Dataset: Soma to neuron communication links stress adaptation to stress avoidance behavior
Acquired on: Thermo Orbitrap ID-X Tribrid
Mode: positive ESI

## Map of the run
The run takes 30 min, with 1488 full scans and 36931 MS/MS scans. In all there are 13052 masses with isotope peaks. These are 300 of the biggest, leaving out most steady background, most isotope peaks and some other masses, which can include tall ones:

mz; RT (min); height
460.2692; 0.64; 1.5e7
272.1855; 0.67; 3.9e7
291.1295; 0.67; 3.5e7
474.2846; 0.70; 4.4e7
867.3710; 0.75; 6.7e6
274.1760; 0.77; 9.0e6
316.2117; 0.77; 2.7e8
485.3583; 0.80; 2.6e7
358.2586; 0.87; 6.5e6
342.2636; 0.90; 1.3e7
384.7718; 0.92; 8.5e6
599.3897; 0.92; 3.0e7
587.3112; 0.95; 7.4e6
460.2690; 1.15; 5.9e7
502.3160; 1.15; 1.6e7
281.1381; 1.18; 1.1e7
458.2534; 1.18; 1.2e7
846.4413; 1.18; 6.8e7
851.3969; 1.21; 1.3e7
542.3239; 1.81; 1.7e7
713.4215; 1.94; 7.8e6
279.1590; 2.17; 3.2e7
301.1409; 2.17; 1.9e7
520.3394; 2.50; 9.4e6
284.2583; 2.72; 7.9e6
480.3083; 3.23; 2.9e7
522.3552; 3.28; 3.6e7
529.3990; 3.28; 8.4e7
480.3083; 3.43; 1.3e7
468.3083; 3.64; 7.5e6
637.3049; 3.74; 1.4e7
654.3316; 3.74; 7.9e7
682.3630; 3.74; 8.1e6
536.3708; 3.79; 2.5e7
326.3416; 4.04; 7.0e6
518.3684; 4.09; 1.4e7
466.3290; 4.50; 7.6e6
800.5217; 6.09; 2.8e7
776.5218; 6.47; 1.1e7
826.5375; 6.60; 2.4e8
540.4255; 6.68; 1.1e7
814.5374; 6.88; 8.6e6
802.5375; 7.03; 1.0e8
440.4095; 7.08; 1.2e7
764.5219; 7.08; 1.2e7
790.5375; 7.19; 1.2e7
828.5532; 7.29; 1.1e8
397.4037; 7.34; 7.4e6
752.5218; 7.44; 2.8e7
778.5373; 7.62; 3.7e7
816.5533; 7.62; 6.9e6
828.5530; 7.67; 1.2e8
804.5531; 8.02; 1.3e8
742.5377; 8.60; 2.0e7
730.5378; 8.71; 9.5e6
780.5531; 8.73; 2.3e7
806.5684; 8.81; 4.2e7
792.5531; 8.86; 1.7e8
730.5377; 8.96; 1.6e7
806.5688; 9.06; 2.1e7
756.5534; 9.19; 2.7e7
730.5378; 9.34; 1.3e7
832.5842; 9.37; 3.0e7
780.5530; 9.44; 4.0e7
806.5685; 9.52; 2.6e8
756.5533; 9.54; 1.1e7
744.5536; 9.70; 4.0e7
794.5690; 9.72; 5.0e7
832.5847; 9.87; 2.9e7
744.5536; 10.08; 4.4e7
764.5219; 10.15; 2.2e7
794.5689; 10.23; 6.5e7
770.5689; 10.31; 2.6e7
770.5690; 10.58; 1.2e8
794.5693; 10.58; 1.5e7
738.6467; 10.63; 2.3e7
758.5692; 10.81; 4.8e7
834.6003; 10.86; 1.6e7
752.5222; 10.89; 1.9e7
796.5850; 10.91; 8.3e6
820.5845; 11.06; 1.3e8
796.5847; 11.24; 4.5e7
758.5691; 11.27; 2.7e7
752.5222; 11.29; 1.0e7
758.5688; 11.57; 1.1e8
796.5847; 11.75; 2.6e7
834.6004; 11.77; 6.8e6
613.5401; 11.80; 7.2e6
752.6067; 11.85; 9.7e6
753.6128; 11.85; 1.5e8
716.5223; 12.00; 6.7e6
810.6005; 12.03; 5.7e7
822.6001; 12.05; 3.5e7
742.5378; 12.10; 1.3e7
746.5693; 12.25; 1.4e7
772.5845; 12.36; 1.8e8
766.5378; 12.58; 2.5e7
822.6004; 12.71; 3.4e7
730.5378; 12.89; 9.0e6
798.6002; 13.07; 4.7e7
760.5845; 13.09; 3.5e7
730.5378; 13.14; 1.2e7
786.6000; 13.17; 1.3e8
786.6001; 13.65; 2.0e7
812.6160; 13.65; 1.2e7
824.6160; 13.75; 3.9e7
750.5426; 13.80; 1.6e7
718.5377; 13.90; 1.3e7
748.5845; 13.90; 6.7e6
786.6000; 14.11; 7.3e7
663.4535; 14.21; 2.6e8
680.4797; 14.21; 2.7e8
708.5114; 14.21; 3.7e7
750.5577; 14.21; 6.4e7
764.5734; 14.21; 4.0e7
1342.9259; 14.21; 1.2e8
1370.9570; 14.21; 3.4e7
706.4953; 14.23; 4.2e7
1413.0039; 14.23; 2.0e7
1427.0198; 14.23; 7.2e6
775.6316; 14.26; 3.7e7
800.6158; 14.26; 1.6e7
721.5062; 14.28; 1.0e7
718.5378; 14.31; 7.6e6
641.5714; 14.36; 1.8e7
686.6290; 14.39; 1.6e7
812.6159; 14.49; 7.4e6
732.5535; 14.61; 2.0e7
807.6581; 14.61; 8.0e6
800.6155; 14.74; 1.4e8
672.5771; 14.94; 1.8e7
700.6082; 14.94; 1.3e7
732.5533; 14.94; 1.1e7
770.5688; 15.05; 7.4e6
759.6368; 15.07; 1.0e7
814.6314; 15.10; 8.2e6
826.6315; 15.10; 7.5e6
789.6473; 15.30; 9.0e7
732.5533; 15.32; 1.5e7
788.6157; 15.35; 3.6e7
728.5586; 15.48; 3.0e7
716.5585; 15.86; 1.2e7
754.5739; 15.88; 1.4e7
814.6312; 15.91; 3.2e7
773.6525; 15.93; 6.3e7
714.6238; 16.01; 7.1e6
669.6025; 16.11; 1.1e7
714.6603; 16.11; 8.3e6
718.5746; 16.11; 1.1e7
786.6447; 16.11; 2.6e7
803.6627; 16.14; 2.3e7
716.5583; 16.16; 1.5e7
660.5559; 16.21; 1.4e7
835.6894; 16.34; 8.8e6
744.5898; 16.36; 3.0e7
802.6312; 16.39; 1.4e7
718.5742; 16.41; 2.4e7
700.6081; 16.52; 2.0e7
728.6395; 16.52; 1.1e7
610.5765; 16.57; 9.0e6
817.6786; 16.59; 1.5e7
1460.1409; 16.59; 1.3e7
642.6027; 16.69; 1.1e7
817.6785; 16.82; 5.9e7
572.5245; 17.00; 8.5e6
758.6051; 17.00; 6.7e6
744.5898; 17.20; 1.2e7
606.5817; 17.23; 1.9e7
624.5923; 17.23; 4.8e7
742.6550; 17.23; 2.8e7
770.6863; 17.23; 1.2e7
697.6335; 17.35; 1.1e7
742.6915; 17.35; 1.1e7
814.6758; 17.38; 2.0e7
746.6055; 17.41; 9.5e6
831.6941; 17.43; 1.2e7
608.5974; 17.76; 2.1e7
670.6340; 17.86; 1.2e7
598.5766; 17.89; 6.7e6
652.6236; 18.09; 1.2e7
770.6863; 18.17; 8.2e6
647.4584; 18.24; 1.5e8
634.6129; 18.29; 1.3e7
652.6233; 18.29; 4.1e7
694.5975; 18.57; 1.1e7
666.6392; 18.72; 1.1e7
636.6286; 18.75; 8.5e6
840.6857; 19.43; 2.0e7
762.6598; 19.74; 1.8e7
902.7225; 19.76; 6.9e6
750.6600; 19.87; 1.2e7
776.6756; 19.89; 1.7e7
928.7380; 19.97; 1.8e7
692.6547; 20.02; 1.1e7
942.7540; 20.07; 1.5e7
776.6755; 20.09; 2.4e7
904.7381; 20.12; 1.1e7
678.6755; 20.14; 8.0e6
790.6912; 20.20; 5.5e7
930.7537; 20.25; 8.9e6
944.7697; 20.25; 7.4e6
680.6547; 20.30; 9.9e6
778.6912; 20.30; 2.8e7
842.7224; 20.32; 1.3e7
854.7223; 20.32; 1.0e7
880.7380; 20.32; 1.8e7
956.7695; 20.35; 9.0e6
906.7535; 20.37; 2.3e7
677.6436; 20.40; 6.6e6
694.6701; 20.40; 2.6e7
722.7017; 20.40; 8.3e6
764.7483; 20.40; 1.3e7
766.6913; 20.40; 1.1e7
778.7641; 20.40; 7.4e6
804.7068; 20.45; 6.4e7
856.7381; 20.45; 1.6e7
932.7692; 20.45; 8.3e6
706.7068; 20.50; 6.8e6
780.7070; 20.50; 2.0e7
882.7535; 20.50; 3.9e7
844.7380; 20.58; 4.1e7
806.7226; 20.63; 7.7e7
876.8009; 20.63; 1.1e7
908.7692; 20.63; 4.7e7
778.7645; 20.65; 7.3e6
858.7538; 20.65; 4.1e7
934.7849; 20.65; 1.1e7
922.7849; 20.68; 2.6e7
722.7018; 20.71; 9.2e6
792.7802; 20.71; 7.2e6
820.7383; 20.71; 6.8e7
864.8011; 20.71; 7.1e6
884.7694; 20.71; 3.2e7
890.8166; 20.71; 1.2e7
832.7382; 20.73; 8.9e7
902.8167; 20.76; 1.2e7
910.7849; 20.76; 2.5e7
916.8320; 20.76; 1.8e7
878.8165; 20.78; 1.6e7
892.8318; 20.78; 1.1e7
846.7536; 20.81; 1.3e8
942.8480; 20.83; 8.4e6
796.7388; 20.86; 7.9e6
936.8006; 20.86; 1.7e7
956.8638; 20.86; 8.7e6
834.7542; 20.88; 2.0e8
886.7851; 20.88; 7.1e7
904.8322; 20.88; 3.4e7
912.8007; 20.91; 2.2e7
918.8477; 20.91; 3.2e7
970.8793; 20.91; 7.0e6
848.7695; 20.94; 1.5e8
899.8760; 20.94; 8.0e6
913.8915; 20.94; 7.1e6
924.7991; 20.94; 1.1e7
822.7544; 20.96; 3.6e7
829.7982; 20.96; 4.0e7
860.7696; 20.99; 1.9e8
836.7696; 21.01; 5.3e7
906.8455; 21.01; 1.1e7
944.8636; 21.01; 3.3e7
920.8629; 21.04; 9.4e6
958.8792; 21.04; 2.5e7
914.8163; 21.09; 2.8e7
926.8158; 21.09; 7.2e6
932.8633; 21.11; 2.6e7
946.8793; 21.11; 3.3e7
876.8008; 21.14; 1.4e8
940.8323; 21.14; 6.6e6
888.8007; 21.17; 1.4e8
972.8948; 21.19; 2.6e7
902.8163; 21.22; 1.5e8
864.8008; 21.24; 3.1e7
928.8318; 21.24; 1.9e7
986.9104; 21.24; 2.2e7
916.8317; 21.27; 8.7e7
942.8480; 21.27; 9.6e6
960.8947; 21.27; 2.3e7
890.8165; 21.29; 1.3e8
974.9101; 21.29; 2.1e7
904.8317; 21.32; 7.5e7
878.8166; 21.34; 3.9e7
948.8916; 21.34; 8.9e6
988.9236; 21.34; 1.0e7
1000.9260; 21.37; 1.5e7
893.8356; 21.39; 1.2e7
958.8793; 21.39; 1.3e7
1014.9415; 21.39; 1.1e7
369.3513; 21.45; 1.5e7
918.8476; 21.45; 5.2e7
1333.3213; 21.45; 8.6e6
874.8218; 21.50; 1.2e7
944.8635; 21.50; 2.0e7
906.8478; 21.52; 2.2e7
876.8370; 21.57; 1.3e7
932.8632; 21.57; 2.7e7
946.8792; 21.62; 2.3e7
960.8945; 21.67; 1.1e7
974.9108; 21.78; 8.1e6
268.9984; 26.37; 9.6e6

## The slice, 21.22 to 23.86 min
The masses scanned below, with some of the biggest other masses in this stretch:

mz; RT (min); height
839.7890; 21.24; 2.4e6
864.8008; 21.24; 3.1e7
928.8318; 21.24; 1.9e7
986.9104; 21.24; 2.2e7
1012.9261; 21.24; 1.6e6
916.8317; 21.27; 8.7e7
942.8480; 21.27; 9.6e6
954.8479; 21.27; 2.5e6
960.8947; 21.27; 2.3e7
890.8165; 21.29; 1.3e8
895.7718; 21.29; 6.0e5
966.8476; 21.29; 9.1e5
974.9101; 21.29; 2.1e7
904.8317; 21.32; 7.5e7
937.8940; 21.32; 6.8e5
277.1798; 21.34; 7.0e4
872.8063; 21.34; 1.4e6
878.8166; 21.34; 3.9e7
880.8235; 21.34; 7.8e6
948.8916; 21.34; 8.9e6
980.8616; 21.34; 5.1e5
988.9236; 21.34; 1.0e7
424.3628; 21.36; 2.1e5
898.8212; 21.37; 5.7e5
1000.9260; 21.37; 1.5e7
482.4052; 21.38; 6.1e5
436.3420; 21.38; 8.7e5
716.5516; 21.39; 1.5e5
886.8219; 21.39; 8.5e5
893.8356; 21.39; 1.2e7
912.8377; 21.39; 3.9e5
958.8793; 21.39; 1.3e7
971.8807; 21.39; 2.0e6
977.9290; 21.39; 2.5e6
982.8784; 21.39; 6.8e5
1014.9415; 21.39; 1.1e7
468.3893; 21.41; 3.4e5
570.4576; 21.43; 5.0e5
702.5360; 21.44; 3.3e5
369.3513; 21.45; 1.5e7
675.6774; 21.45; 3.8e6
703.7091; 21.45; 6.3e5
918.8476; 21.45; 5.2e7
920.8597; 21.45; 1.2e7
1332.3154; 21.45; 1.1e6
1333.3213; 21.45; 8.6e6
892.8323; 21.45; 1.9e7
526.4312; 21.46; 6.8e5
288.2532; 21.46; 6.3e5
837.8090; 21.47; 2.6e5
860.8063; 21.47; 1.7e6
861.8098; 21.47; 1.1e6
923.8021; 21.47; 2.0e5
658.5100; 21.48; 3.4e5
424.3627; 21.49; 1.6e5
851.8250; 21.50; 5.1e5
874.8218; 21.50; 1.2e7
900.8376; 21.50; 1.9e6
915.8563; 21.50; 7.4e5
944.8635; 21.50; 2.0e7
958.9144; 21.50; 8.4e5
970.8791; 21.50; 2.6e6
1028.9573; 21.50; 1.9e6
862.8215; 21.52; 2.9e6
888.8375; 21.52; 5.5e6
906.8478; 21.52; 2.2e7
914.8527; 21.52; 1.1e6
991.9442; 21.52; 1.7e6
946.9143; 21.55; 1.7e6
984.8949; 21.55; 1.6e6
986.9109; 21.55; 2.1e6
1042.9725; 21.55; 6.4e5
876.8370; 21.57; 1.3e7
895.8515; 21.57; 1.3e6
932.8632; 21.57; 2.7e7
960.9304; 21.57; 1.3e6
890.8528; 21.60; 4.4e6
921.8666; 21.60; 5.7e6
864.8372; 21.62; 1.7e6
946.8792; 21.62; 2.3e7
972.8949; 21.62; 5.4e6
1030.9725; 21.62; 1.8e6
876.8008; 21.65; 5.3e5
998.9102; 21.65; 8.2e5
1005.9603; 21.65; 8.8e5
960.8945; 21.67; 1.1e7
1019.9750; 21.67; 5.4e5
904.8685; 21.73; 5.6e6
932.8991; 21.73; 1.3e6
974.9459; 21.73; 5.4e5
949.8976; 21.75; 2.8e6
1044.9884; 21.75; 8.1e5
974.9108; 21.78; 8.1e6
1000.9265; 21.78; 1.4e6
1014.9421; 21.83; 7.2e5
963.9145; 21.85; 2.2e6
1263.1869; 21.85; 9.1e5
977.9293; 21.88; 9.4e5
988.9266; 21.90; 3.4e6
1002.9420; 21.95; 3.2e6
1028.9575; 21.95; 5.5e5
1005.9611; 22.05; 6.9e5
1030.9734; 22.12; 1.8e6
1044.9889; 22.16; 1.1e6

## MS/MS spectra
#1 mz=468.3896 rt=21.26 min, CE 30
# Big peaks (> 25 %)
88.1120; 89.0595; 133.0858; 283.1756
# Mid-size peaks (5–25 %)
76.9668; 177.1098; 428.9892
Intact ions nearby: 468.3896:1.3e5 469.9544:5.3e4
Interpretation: Composition C24H54NO7+; not identified further. (p = 0.93)

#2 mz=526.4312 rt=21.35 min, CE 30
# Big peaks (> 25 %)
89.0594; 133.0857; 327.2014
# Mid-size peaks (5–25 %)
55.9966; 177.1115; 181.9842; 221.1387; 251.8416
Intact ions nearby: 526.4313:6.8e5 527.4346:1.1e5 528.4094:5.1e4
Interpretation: C27H60NO8+; most likely C27H56O8 as [M+NH4]+. No structure assigned. (p = 0.97). Likely class: Organooxygen compounds.
Possible structures for C27H56O8 [M+NH4]+ (probability): CCCCCCCCCCCCCOCCOCCOCCOCCOCCOCCOCCO, p=0.19; CCCCCCCCCCCC(C)OCCOCCOCCOCCOCCOCCOCCO (in silico), p=0.10; other, p=0.71
Peaks: 327.2014: C14H31O8+ loss of C13H29N

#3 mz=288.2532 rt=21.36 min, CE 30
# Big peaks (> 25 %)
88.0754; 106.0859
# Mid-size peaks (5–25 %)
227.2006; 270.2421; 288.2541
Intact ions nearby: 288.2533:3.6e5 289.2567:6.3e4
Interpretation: [M+H]+ of C16H33NO3: Lauryl diethanolamide, CCCCCCCCCCCC(=O)N(CCO)CCO, or an isomer much like it. (p = 0.99).
Possible structures for C16H33NO3 [M+H]+ (probability): Lauryl diethanolamide, CCCCCCCCCCCC(=O)N(CCO)CCO, p=0.16; other, p=0.84
Peaks: 288.2541: C16H34NO3+ precursor; 270.2421: C16H32NO2+ loss of H2O; 227.2006: C14H27O2+ loss of C2H7NO; 106.0859: C4H12NO2+ loss of C12H22O; 88.0754: C4H10NO+

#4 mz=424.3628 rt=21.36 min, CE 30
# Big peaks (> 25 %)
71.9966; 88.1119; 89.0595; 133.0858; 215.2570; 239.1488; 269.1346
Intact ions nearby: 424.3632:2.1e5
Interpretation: Composition C22H50NO6+; not identified further. (p = 0.98).
Peaks: 239.1488: C10H23O6+ loss of C12H27N

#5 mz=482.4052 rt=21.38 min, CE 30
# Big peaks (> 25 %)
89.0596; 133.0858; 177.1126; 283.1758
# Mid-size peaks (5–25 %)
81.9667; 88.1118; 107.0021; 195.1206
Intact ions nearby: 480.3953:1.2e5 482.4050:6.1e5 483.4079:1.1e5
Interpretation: C25H56NO7+; most likely C25H52O7 as [M+NH4]+. No structure assigned. (p = 0.93).
Possible structures for C25H52O7 [M+NH4]+ (probability): CCCCCCCCCCCCCOCCOCCOCCOCCOCCOCCO, p=0.28; CCCCCCCCCCCC(C)OCCOCCOCCOCCOCCOCCO (in silico), p=0.06; other, p=0.66

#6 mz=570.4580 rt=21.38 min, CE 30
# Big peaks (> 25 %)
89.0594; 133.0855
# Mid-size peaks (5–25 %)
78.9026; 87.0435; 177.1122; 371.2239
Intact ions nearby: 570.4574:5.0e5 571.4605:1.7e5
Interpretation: C29H64NO9+; most likely C29H60O9 as [M+NH4]+. No structure assigned. (p = 0.96).
Possible structures for C29H60O9 [M+NH4]+ (probability): CCCCCCCCCCCC(C)OCCOCCOCCOCCOCCOCCOCCOCCO, p=0.26; CCCCCCCCCCCCCOCCOCCOCCOCCOCCOCCOCCOCCO, p=0.14; CCCCCCCCCCC(CC)OCCOCCOCCOCCOCCOCCOCCOCCO (in silico), p=0.04; CCCCCCC(CCCCCC)OCCOCCOCCOCCOCCOCCOCCOCCO (in silico), p=0.03; other, p=0.53
Peaks: 177.1122: C8H17O4+; 133.0855: C6H13O3+; 89.0594: C4H9O2+; 87.0435: C4H7O2+

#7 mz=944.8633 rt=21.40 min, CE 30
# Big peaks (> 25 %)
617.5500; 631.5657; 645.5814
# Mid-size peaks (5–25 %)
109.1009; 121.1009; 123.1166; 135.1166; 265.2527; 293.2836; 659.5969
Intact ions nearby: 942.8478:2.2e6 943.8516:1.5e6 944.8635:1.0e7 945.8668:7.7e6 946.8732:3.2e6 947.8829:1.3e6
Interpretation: Level 3: TG 57:3 | C60H110O6 | [M+NH4]+. Only the total of carbons and double bonds is known.
Peaks: 659.5969: C43H79O4+; 645.5814: C42H77O4+; 631.5657: C41H75O4+; 617.5500: C40H73O4+; 293.2836: C20H37O+; 265.2527: C18H33O+; 135.1166: C10H15+; 123.1166: C9H15+; 121.1009: C9H13+; 109.1009: C8H13+

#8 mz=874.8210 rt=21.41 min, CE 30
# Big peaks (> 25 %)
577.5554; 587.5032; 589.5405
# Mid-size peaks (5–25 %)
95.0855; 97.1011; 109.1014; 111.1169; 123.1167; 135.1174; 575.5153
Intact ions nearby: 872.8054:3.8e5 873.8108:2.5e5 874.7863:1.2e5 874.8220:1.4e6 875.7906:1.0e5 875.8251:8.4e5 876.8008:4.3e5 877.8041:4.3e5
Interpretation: Composition C56H108NO5+; not identified further. (p = 0.97).
Peaks: 589.5405: C38H71NO3+•; 577.5554: C38H73O3+; 135.1174: C10H15+; 123.1167: C9H15+; 111.1169: C8H15+; 109.1014: C8H13+; 97.1011: C7H13+; 95.0855: C7H11+

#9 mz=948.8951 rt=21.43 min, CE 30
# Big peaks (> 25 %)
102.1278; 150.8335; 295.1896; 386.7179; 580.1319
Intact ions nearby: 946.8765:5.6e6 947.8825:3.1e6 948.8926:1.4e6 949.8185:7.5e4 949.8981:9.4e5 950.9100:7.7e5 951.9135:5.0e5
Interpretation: Composition C60H118NO6+; not identified further. (p = 0.94).
Peaks: 295.1896: C17H27O4+

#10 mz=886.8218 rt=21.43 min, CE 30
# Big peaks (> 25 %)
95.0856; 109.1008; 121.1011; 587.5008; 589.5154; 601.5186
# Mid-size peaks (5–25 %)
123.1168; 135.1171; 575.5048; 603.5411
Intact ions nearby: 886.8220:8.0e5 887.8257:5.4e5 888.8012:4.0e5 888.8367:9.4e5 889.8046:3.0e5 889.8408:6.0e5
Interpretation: C57H108NO5+; most likely C57H104O5 as [M+NH4]+. No structure assigned. (p = 0.93). Likely class: Glycerolipids.
Peaks: 601.5186: C39H69O4+; 587.5008: C38H67O4+; 135.1171: C10H15+; 123.1168: C9H15+; 121.1011: C9H13+; 109.1008: C8H13+; 95.0856: C7H11+

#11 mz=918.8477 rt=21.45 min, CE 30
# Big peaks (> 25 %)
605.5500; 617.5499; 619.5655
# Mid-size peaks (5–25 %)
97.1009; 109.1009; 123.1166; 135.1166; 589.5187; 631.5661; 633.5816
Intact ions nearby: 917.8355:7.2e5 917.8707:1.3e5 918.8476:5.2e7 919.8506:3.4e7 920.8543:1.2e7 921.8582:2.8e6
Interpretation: Level 3: TG 55:2 | C58H108O6 | [M+NH4]+. Sum composition; the individual chains are not resolved.
Peaks: 633.5816: C41H77O4+; 631.5661: C41H75O4+; 619.5655: C40H75O4+; 617.5499: C40H73O4+; 605.5500: C39H73O4+; 589.5187: C38H69O4+; 135.1166: C10H15+; 123.1166: C9H15+; 109.1009: C8H13+; 97.1009: C7H13+

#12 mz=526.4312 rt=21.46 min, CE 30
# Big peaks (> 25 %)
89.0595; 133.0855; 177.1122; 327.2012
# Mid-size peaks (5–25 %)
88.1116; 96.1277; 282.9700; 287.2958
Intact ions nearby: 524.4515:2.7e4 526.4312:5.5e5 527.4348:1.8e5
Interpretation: C27H60NO8+; most likely C27H56O8 as [M+NH4]+. No structure assigned. (p = 0.97).
Possible structures for C27H56O8 [M+NH4]+ (probability): CCCCCCCCCCCCCOCCOCCOCCOCCOCCOCCOCCO, p=0.19; CCCCCCCCCCCC(C)OCCOCCOCCOCCOCCOCCOCCO (in silico), p=0.10; other, p=0.71
Peaks: 327.2012: C14H31O8+ loss of C13H29N

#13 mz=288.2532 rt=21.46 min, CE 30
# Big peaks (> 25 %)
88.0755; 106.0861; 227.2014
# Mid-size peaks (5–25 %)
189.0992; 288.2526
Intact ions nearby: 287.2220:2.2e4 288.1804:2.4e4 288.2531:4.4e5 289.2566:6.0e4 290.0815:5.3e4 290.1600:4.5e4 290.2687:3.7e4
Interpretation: [M+H]+ of C16H33NO3: Lauryl diethanolamide, CCCCCCCCCCCC(=O)N(CCO)CCO, or an isomer much like it. (p = 0.99).
Possible structures for C16H33NO3 [M+H]+ (probability): Lauryl diethanolamide, CCCCCCCCCCCC(=O)N(CCO)CCO, p=0.16; other, p=0.84
Peaks: 288.2526: C16H34NO3+ precursor; 106.0861: C4H12NO2+ loss of C12H22O; 88.0755: C4H10NO+

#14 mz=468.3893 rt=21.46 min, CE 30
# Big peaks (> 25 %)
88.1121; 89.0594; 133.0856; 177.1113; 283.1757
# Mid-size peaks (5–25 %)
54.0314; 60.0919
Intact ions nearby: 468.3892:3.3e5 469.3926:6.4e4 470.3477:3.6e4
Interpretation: Composition C24H54NO7+; not identified further. (p = 0.93)

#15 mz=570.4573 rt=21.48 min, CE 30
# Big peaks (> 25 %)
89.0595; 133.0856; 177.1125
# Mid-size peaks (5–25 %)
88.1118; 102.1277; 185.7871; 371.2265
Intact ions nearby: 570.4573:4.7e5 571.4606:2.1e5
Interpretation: C29H64NO9+; most likely C29H60O9 as [M+NH4]+. No structure assigned. (p = 0.95). Likely class: Organooxygen compounds.
Possible structures for C29H60O9 [M+NH4]+ (probability): CCCCCCCCCCCC(C)OCCOCCOCCOCCOCCOCCOCCOCCO, p=0.26; CCCCCCCCCCCCCOCCOCCOCCOCCOCCOCCOCCOCCO, p=0.14; CCCCCCCCCCC(CC)OCCOCCOCCOCCOCCOCCOCCOCCO (in silico), p=0.04; CCCCCCC(CCCCCC)OCCOCCOCCOCCOCCOCCOCCOCCO (in silico), p=0.03; other, p=0.53
Peaks: 371.2265: C16H35O9+ loss of C13H29N; 177.1125: C8H17O4+; 133.0856: C6H13O3+; 89.0595: C4H9O2+

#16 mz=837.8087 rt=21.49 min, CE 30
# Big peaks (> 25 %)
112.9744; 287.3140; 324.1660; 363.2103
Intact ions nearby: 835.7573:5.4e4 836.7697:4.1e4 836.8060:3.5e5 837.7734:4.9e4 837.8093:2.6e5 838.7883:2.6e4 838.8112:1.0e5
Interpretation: Composition C53H106NO5+; not identified further. What was isolated is the M+1 isotope of that ion.

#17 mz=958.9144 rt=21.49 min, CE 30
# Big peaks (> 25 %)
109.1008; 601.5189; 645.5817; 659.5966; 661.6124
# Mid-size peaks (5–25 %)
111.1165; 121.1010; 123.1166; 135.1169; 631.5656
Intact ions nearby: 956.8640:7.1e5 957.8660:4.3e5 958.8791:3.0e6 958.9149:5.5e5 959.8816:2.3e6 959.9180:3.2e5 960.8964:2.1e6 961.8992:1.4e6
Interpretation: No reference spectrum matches. No formula scored well. Small ions: 135.1169 C10H15+, 123.1166 C9H15+, 121.1010 C9H13+, 111.1165 C8H15+, 109.1008 C8H13+. The spectrum may be mixed.

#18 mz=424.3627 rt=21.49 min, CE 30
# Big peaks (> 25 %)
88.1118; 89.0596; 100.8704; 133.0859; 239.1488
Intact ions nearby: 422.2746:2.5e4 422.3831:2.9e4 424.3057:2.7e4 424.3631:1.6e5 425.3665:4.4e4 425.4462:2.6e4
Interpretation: Composition C22H50NO6+; not identified further. (p = 0.91).
Peaks: 239.1488: C10H23O6+ loss of C12H27N

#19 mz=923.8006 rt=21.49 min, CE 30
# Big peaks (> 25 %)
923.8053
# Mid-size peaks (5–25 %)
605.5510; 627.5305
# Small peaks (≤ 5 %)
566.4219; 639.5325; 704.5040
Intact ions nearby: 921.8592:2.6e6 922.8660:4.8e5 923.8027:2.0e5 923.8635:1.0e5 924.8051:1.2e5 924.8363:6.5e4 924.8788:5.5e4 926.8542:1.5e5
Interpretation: Appears at about the same time as scan 11, and the two masses fit one molecule, C58H108O6, as [M+NH4]+ there and [M+Na]+ here. That would make the ion C58H108NaO6+.

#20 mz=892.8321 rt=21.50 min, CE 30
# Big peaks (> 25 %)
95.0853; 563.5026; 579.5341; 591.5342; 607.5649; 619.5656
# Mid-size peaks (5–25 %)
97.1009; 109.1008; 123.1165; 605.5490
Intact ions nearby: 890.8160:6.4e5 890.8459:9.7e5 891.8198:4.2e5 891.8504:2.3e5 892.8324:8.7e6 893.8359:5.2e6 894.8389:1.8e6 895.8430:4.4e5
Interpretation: triacylglycerol; TG 53:1; C56H106O6; [M+NH4]+. Sum composition; the individual chains are not resolved.
Peaks: 619.5656: C40H75O4+; 607.5649: C39H75O4+; 605.5490: C39H73O4+; 591.5342: C38H71O4+; 579.5341: C37H71O4+; 563.5026: C36H67O4+; 123.1165: C9H15+; 109.1008: C8H13+; 97.1009: C7H13+; 95.0853: C7H11+

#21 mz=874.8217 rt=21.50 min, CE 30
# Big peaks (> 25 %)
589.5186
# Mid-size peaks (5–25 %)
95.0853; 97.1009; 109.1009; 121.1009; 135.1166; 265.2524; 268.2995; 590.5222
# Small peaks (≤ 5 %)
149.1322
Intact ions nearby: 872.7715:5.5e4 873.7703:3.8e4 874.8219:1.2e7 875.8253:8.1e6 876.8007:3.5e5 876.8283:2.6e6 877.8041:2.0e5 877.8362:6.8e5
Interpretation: Tentative composition C56H108NO5+.
Peaks: 589.5186: C38H69O4+; 268.2995: C18H38N+; 265.2524: C18H33O+; 149.1322: C11H17+; 135.1166: C10H15+; 121.1009: C9H13+; 109.1009: C8H13+; 97.1009: C7H13+; 95.0853: C7H11+

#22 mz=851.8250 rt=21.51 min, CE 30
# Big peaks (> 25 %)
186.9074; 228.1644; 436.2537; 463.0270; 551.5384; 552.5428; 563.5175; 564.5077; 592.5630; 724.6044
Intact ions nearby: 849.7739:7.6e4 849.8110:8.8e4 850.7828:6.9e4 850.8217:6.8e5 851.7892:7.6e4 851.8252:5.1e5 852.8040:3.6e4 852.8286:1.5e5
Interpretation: Tentative composition C54H108NO5+. What was isolated is the M+1 isotope of that ion.

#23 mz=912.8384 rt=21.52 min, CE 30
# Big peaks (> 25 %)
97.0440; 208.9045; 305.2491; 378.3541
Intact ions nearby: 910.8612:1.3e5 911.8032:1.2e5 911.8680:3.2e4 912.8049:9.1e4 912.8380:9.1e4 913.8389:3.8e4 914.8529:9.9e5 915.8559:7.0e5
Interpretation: Tentative composition C59H110NO5+. This scan alone may not settle the call.

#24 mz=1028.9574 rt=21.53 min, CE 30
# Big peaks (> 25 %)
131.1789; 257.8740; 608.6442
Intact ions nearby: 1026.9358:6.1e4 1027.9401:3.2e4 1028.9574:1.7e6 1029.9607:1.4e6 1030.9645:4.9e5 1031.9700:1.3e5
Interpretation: Tentative composition C66H126NO6+. This scan alone may not settle the call. Much of the strong signal is not assigned to this ion.

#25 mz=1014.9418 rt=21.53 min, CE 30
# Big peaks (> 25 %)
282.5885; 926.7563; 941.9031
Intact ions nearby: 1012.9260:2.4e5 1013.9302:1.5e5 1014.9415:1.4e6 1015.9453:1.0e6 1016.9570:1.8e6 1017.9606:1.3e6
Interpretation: Tentative composition C65H124NO6+. This scan alone may not settle the call. Much of the strong signal is not assigned to this ion.

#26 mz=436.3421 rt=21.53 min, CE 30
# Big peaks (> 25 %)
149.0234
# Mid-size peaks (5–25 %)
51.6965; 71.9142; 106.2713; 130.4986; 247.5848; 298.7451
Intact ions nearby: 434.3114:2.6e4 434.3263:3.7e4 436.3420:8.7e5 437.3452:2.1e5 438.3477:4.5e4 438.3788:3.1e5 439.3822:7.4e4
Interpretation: Composition C26H46NO4+; not identified further. (p = 0.94).
Peaks: 149.0234: C8H5O3+

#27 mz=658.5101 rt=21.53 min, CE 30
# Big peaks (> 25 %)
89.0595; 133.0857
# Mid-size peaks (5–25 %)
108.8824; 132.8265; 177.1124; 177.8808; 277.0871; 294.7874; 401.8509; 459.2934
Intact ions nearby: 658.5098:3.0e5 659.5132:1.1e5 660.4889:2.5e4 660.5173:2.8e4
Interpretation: C33H72NO11+; most likely C33H68O11 as [M+NH4]+. No structure assigned. (p = 0.82).
Possible structures for C33H68O11 [M+NH4]+ (probability): C13-Alcohol-10-ethoxylate, CCCCCCCCCCCCCOCCOCCOCCOCCOCCOCCOCCOCCOCCOCCO, p=0.22; other, p=0.78
Peaks: 177.1124: C8H17O4+; 133.0857: C6H13O3+; 89.0595: C4H9O2+

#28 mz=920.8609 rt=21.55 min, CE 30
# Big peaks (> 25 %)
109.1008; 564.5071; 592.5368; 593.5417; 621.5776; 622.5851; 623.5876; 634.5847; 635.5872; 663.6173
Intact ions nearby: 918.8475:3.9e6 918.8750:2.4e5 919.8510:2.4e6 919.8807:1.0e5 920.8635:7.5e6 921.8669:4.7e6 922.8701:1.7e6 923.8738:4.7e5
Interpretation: Level 3: TG 55:1 | C58H110O6 | [M+NH4]+. Only the total of carbons and double bonds is known.
Peaks: 109.1008: C8H13+

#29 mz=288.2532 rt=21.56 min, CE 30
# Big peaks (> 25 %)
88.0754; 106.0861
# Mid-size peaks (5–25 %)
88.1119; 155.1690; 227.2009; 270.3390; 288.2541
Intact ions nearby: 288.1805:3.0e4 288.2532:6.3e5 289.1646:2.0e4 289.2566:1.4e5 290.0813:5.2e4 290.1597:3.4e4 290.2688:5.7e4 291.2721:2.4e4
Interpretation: [M+H]+ of C16H33NO3: Lauryl diethanolamide, CCCCCCCCCCCC(=O)N(CCO)CCO, or an isomer much like it. (p = 0.99).
Possible structures for C16H33NO3 [M+H]+ (probability): Lauryl diethanolamide, CCCCCCCCCCCC(=O)N(CCO)CCO, p=0.16; other, p=0.84
Peaks: 288.2541: C16H34NO3+ precursor; 227.2009: C14H27O2+ loss of C2H7NO; 106.0861: C4H12NO2+ loss of C12H22O; 88.1119: C5H14N+; 88.0754: C4H10NO+

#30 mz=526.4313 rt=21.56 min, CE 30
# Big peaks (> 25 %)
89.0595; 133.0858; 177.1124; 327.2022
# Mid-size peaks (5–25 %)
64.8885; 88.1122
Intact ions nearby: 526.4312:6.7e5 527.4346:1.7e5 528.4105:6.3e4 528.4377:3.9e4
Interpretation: C27H60NO8+; most likely C27H56O8 as [M+NH4]+. No structure assigned. (p = 0.98). Likely class: Organooxygen compounds.
Possible structures for C27H56O8 [M+NH4]+ (probability): CCCCCCCCCCCCCOCCOCCOCCOCCOCCOCCOCCO, p=0.19; CCCCCCCCCCCC(C)OCCOCCOCCOCCOCCOCCOCCO (in silico), p=0.10; other, p=0.71

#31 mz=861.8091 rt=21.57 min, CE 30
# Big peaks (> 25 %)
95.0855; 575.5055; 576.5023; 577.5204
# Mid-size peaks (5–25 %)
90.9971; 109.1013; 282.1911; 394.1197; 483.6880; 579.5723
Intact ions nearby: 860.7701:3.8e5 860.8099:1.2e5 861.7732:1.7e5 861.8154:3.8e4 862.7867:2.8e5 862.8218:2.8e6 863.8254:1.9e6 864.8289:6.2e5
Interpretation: Tentative composition C55H106NO5+. What was isolated is the M+1 isotope of that ion. The spectrum may be mixed.

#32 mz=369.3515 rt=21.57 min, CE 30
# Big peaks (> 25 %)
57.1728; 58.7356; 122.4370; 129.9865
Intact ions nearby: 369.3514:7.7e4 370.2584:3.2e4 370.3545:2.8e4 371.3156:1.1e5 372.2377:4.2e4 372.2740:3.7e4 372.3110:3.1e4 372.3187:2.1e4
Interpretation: Composition C27H45+; not identified further. This scan alone may not settle the call. Much of the strong signal is not assigned to this ion.

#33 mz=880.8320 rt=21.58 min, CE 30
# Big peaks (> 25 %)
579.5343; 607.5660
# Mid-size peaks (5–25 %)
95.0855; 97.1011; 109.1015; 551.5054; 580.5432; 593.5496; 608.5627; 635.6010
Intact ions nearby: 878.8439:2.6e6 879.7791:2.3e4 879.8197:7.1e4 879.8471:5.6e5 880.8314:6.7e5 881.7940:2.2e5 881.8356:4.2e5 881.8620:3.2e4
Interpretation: triacylglycerol; TG 52:0; C55H106O6; [M+NH4]+. Only the total of carbons and double bonds is known.
Peaks: 607.5660: C39H75O4+; 593.5496: C38H73O4+; 579.5343: C37H71O4+; 109.1015: C8H13+; 97.1011: C7H13+; 95.0855: C7H11+

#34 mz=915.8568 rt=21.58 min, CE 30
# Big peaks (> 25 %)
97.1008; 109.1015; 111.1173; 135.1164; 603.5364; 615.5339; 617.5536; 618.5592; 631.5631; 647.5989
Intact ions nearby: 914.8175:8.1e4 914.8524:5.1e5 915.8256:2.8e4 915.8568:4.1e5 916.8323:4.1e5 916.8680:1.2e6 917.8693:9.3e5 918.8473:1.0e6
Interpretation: Tentative composition C59H112NO5+. What was isolated is the M+1 isotope of that ion.

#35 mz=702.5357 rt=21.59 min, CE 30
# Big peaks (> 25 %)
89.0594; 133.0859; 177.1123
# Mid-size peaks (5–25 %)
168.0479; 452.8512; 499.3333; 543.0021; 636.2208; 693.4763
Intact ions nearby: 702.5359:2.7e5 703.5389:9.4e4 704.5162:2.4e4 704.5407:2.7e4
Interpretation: C35H76NO12+; most likely C35H72O12 as [M+NH4]+. No structure assigned. (p = 0.79).
Possible structures for C35H72O12 [M+NH4]+ (probability): CCCCCCCCCCCCCOCCOCCOCCOCCOCCOCCOCCOCCOCCOCCOCCO, p=0.49; CC(C)CCCCCCCCCCOCCOCCOCCOCCOCCOCCOCCOCCOCCOCCOCCO, p=0.03; other, p=0.48
Peaks: 177.1123: C8H17O4+; 133.0859: C6H13O3+; 89.0594: C4H9O2+

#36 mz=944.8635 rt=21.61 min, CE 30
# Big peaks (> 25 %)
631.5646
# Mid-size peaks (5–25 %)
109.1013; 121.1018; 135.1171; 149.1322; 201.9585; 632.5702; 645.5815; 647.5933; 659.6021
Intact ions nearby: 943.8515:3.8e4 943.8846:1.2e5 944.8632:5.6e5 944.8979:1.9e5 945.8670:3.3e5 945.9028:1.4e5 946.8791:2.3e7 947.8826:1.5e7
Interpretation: [M+NH4]+ of TG 57:3, C60H110O6 (rule-based lipid annotation).
Peaks: 645.5815: C42H77O4+; 631.5646: C41H75O4+; 149.1322: C11H17+; 135.1171: C10H15+; 121.1018: C9H13+; 109.1013: C8H13+

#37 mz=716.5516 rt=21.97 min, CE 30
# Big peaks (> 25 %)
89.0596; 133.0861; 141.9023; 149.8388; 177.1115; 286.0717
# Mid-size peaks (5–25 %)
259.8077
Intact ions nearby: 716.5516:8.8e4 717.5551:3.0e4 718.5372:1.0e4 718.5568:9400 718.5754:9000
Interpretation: C36H78NO12+; most likely C36H74O12 as [M+NH4]+. No structure assigned. (p = 0.79). Likely class: Organooxygen compounds.
Peaks: 177.1115: C8H17O4+; 133.0861: C6H13O3+; 89.0596: C4H9O2+

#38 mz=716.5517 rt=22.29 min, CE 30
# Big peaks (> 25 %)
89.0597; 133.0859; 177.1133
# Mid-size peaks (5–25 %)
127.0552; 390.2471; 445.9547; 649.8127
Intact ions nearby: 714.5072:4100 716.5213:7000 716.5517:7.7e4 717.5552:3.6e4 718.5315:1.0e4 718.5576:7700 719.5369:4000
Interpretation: Composition C36H78NO12+; not identified further. (p = 0.94). Likely class: Organooxygen compounds.
Peaks: 390.2471: C19H36NO7+; 133.0859: C6H13O3+; 89.0597: C4H9O2+

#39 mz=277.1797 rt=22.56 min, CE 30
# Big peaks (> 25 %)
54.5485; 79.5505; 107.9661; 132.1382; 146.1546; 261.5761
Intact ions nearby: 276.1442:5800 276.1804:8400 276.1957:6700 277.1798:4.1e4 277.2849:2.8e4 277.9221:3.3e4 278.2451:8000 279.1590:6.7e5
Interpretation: Tentative composition C17H25O3+. This ion alone may not settle the call. Much of the strong signal is not assigned to this ion. The spectrum may be mixed.

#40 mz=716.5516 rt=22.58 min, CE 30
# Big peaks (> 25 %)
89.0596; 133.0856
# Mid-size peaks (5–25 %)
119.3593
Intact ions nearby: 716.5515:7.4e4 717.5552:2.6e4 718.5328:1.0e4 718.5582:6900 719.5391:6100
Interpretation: C36H78NO12+; most likely C36H74O12 as [M+NH4]+. No structure assigned. (p = 0.82). Likely class: Organooxygen compounds. This scan alone may not settle the call.
Possible structures for C36H74O12 [M+NH4]+ (probability): CCCCCCCCCCCCCCOCCOCCOCCOCCOCCOCCOCCOCCOCCOCCOCCO, p=0.42; other, p=0.58
Peaks: 133.0856: C6H13O3+; 89.0596: C4H9O2+

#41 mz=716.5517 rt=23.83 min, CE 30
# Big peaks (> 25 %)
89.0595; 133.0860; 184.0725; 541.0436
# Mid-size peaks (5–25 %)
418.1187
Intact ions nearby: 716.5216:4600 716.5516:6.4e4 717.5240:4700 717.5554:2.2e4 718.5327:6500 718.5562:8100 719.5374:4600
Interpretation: Tentative composition C36H78NO12+. (p = 0.62).
Peaks: 133.0860: C6H13O3+; 89.0595: C4H9O2+

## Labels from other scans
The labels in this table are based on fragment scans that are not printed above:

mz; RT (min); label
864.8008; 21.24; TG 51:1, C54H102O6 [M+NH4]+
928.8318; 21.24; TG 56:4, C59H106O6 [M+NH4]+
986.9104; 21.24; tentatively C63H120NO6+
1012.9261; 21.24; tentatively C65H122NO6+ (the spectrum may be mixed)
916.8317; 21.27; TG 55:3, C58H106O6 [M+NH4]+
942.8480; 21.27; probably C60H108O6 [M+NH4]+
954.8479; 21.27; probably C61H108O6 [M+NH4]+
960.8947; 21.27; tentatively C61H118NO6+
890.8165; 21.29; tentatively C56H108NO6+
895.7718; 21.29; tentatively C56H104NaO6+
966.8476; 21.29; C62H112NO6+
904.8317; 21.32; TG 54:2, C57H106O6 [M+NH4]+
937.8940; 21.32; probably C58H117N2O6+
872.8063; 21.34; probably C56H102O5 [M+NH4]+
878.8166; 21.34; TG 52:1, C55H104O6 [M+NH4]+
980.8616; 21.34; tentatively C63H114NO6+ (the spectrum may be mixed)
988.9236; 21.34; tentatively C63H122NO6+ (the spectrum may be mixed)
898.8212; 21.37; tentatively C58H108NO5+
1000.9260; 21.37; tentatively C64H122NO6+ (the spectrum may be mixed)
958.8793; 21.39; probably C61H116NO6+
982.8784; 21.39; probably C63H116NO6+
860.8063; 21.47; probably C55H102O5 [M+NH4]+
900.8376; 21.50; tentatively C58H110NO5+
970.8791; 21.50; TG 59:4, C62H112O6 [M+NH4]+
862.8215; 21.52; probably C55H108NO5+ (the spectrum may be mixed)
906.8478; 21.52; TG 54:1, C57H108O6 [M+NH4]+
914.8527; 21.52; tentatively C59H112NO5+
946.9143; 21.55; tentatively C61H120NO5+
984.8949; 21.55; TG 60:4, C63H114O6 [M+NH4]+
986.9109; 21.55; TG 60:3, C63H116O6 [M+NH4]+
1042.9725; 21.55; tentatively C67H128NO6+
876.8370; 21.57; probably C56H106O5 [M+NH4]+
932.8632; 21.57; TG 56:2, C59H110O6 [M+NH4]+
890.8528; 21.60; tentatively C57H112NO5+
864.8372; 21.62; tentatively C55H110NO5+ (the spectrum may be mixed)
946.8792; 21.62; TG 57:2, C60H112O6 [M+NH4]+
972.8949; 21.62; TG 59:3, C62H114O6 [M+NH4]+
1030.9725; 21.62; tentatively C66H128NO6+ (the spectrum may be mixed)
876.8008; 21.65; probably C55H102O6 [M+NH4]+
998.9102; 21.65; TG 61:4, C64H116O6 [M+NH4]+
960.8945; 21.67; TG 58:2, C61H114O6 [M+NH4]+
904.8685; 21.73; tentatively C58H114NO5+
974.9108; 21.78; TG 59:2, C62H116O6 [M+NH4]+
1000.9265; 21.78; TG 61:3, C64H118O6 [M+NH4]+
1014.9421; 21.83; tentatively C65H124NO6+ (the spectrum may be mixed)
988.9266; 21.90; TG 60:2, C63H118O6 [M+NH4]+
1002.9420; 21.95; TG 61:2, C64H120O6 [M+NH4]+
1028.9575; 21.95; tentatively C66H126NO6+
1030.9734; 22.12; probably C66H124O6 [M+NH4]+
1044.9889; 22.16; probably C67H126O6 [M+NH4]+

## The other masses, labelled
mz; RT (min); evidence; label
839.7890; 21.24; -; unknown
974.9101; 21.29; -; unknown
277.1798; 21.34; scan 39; tentatively C17H25O3+ (the spectrum may be mixed)
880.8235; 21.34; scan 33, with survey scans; probably an isotope peak of 878.8166, and not the ion that its scan alone suggests
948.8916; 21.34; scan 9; C60H118NO6+
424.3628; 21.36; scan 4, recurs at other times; C22H50NO6+ (perhaps background, or a peak's tail)
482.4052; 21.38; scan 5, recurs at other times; probably C25H52O7 [M+NH4]+ (perhaps background, or a peak's tail)
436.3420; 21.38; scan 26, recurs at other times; C26H46NO4+ (perhaps background, or a peak's tail)
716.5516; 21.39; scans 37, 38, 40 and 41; probably C36H74O12 [M+NH4]+
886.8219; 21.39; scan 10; probably C57H104O5 [M+NH4]+
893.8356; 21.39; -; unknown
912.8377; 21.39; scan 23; tentatively C59H110NO5+
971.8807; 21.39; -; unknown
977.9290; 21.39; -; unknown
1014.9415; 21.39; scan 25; tentatively C65H124NO6+ (the spectrum may be mixed)
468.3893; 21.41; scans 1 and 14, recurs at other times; C24H54NO7+ (perhaps background, or a peak's tail)
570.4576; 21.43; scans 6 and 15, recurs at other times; probably C29H60O9 [M+NH4]+ (perhaps background, or a peak's tail)
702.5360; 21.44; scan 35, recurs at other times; probably C35H72O12 [M+NH4]+ (perhaps background, or a peak's tail)
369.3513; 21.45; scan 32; probably C27H45+ (the spectrum may be mixed)
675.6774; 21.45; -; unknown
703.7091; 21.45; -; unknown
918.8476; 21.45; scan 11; TG 55:2, C58H108O6 [M+NH4]+
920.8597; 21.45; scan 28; TG 55:1, C58H110O6 [M+NH4]+
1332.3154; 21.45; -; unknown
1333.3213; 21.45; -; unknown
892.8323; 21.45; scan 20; TG 53:1, C56H106O6 [M+NH4]+
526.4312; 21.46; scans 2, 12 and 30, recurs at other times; probably C27H56O8 [M+NH4]+ (perhaps background, or a peak's tail)
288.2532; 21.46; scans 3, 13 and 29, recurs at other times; Lauryl diethanolamide or an isomer, C16H33NO3 [M+H]+, usually a lab contaminant (perhaps background, or a peak's tail)
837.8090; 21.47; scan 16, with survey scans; probably an isotope peak of 836.8057
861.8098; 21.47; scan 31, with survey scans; probably an isotope peak of 860.8063
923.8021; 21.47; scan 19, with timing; probably [M+Na]+ of the molecule that gives 918.8476 (TG 55:2)
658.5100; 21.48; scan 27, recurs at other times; probably C33H68O11 [M+NH4]+ (perhaps background, or a peak's tail)
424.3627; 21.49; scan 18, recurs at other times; C22H50NO6+ (perhaps background, or a peak's tail)
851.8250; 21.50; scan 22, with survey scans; probably an isotope peak of 850.8215
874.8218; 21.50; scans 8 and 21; C56H108NO5+
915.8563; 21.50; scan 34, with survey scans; probably an isotope peak of 914.8527
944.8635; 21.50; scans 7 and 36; TG 57:3, C60H110O6 [M+NH4]+
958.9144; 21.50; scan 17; unknown
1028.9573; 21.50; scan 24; tentatively C66H126NO6+ (the spectrum may be mixed)
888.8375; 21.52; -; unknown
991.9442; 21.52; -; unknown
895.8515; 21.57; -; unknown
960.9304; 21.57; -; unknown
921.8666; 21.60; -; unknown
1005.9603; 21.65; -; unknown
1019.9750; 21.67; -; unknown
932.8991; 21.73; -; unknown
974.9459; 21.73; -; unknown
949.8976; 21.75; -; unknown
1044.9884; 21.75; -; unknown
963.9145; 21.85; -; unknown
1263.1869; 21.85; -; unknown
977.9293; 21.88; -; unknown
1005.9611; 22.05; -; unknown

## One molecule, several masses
- At 21.45 min, 2 masses probably come from one molecule, TG 55:2 (C58H108O6): 918.8476 [M+NH4]+ and 923.8021 [M+Na]+.